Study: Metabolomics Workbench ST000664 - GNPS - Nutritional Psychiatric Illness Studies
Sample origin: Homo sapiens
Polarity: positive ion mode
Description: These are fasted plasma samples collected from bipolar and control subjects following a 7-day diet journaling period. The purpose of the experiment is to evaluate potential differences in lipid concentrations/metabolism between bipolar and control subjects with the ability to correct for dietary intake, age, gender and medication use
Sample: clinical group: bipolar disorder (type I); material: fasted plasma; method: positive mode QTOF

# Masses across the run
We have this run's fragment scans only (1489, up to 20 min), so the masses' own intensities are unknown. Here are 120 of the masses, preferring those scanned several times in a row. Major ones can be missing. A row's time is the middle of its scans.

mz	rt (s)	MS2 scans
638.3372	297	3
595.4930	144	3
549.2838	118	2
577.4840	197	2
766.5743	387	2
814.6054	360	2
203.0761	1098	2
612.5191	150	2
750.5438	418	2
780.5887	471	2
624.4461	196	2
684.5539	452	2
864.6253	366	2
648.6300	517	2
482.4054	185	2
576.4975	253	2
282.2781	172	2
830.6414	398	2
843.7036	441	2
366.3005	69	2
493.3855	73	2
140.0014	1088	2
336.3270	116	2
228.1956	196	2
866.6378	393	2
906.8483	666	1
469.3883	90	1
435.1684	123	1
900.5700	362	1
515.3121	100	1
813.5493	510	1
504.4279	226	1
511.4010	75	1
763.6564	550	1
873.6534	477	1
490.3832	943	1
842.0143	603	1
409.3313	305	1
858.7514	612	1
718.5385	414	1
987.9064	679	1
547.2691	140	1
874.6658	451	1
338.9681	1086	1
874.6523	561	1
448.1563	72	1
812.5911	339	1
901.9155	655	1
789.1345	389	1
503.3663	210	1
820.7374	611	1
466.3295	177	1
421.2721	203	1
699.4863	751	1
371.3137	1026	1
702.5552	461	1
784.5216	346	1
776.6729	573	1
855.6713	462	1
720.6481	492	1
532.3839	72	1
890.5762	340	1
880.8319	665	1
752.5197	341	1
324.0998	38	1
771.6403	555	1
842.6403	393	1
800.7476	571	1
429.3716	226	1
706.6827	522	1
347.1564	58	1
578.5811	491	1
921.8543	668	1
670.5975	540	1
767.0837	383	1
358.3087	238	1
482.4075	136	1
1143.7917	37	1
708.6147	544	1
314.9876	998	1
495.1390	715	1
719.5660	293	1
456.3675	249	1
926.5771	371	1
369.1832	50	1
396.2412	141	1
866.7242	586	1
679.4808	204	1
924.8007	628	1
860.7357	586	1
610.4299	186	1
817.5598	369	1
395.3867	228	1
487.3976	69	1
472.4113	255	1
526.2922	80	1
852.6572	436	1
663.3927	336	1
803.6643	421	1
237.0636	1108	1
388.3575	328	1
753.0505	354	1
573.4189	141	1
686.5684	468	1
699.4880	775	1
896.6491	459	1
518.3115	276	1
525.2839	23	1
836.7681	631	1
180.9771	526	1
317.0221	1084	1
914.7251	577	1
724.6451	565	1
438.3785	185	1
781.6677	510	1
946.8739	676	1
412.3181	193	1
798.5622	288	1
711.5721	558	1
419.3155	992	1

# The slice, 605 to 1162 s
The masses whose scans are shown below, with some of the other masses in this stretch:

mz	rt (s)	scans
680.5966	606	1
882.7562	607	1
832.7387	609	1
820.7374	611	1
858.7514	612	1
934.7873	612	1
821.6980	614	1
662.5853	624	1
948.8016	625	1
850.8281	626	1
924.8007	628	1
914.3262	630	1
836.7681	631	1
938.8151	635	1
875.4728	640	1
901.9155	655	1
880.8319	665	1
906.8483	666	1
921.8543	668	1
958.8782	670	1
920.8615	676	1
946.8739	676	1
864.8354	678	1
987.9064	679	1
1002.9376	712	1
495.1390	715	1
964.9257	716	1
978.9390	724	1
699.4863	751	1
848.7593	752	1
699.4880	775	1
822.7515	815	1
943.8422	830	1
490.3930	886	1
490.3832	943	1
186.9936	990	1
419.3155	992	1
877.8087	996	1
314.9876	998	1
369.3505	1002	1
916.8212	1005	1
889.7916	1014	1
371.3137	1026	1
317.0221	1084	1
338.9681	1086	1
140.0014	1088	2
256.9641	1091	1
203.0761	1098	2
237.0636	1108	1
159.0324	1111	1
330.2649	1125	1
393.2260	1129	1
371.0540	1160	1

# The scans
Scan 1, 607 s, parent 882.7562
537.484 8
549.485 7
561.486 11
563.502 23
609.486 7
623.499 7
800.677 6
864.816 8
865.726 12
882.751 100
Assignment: Composition C56H100NO6+; not identified further. (p = 0.97). Likely class: Glycerolipids.
Peak assignments: 561.486: C36H65O4+ | 563.502: C36H67O4+ | 609.486: C40H65O4+ | 800.677: C50H90NO6+ | 865.726: C56H97O6+ | 882.751: C56H100NO6+ precursor

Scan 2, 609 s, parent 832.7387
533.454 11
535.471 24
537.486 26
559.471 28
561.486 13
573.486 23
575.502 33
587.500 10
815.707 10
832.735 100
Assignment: Composition C52H98NO6+; not identified further. (p = 1.00). Likely class: Glycerolipids.
Peak assignments: 535.471: C34H63O4+ | 537.486: C34H65O4+ | 559.471: C36H63O4+ | 561.486: C36H65O4+ | 573.486: C37H65O4+ | 575.502: C37H67O4+ | 832.735: C52H98NO6+ precursor

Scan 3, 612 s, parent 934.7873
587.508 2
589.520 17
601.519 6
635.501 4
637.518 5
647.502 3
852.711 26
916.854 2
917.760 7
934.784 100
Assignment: Composition C60H104NO6+; not identified further. (p = 0.99). Likely class: Glycerolipids.
Peak assignments: 589.520: C38H69O4+ | 601.519: C39H69O4+ | 635.501: C42H67O4+ | 637.518: C42H69O4+ | 647.502: C43H67O4+ | 852.711: C54H94NO6+ | 917.760: C60H101O6+ | 934.784: C60H104NO6+ precursor

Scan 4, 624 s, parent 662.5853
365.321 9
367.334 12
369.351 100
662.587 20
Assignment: CE 18:4, C45H72O2, [M+NH4]+; cholesteryl ester by its class-specific fragments.
Peak assignments: 365.321: C27H41+ | 367.334: C27H43+ | 369.351: C27H45+ | 662.587: C45H76NO2+ precursor

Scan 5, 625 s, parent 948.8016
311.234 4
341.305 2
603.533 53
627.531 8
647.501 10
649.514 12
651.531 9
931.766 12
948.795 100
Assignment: Precursor ion composition C61H106NO6+; no structure assigned.
Peak assignments: 341.305: C21H41O3+ | 603.533: C39H71O4+ | 647.501: C43H67O4+ | 948.795: C61H106NO6+ precursor

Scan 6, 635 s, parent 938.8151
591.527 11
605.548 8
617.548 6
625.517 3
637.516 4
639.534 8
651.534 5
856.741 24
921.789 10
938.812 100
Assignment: Composition C60H108NO6+; not identified further. (p = 0.99). Likely class: Glycerolipids.
Peak assignments: 605.548: C39H73O4+ | 617.548: C40H73O4+ | 625.517: C41H69O4+ | 639.534: C42H71O4+ | 651.534: C43H71O4+ | 856.741: C54H98NO6+ | 921.789: C60H105O6+ | 938.812: C60H108NO6+ precursor

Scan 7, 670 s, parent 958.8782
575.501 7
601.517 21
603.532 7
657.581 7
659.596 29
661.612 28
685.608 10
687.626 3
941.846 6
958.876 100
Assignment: Composition C61H116NO6+; not identified further. (p = 1.00). Likely class: Glycerolipids.
Peak assignments: 575.501: C37H67O4+ | 601.517: C39H69O4+ | 603.532: C39H71O4+ | 657.581: C43H77O4+ | 659.596: C43H79O4+ | 661.612: C43H81O4+ | 687.626: C45H83O4+ | 958.876: C61H116NO6+ precursor

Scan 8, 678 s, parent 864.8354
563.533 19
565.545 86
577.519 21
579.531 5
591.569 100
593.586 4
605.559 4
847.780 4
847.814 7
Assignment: Composition C55H110NO5+; not identified further. (p = 0.99). Likely class: Glycerolipids.
Peak assignments: 591.569: C39H75O3+ | 593.586: C39H77O3+ | 847.814: C55H107O5+

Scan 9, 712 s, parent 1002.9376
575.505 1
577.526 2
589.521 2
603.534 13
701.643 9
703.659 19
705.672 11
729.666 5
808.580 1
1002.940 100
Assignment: Composition C64H124NO6+; not identified further. (p = 0.99). Likely class: Glycerolipids.
Peak assignments: 575.505: C37H67O4+ | 589.521: C38H69O4+ | 603.534: C39H71O4+ | 701.643: C46H85O4+ | 703.659: C46H87O4+ | 705.672: C46H89O4+ | 729.666: C47H87NO4+• | 1002.940: C64H124NO6+ precursor

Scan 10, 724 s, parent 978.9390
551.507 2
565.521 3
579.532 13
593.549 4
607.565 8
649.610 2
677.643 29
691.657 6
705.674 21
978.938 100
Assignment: Level 3: TG 59:0 | C62H120O6 | [M+NH4]+.
Peak assignments: 551.507: C35H67O4+ | 565.521: C36H69O4+ | 579.532: C37H71O4+ | 593.549: C38H73O4+ | 607.565: C39H75O4+ | 649.610: C42H81O4+ | 677.643: C44H85O4+ | 691.657: C45H87O4+ | 705.674: C46H89O4+ | 978.938: C62H124NO6+ precursor

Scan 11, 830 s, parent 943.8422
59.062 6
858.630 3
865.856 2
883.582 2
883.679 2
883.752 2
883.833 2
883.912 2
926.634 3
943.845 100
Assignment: Ion formula probably C59H111N2O6+. This ion alone may not settle the call.

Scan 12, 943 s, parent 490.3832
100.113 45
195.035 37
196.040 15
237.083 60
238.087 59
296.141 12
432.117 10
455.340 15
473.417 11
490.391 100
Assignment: Fragments with one fitting formula: 100.113 C6H14N+.

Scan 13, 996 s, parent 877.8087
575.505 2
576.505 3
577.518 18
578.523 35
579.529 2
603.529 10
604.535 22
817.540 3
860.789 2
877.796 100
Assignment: Ion formula probably C55H106NO6+. What was isolated is the M+1 isotope of that ion.

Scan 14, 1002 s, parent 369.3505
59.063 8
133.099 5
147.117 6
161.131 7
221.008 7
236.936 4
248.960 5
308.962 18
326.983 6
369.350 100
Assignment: Fragments with one fitting formula: 147.117 C11H15+.

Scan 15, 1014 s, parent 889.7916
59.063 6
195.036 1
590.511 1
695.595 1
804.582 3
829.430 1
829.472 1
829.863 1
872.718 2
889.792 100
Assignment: Ion formula probably C55H105N2O6+. This ion alone may not settle the call.

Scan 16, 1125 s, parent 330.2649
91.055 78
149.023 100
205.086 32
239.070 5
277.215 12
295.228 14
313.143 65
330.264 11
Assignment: Composition C18H36NO4+; not identified further.

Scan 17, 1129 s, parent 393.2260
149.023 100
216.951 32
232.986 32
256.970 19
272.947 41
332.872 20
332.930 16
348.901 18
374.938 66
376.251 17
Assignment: Ion formula probably C22H33O6+. Some main peaks are unassigned, so the spectrum may be mixed.

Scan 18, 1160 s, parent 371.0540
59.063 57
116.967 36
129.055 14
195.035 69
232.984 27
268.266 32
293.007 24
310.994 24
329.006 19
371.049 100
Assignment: Precursor loses C3H6 to 329.006, C6H6 to 293.007.

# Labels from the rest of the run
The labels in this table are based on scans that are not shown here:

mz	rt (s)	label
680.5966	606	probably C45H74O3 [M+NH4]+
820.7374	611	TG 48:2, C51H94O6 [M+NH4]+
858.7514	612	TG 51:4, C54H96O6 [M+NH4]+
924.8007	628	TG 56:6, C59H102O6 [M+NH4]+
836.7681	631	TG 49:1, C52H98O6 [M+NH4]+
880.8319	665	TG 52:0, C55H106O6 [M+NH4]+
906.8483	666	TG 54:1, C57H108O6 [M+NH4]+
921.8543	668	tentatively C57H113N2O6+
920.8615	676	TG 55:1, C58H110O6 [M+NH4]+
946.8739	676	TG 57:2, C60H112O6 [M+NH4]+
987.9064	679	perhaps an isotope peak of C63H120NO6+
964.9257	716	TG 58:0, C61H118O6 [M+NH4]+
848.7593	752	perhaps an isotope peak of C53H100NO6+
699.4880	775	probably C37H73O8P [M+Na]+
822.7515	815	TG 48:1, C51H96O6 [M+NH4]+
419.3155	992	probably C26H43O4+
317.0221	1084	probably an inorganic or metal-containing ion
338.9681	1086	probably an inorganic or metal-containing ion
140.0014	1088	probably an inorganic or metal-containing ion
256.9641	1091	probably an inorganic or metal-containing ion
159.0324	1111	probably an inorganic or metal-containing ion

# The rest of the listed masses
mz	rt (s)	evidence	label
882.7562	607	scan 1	C56H100NO6+
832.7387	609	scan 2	C52H98NO6+
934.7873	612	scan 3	C60H104NO6+
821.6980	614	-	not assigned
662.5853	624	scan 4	CE 18:4, C45H72O2 [M+NH4]+
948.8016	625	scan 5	C61H106NO6+
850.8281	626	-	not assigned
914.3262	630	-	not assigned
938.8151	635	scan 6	C60H108NO6+
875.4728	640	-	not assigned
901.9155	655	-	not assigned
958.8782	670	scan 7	C61H116NO6+
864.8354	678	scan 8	C55H110NO5+
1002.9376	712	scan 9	C64H124NO6+
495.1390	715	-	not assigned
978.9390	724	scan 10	TG 59:0, C62H120O6 [M+NH4]+
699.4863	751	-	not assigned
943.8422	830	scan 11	tentatively C59H111N2O6+
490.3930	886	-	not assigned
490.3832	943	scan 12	not assigned
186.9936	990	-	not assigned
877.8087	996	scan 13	perhaps an isotope peak of C55H106NO6+
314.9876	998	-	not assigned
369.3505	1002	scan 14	not assigned
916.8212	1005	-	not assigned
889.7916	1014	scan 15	tentatively C55H105N2O6+
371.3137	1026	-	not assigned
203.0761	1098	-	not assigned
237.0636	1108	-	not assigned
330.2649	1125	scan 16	probably C18H36NO4+
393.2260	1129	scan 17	tentatively C22H33O6+ (the spectrum may be mixed)
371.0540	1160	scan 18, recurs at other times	not assigned (perhaps background, or a peak's tail)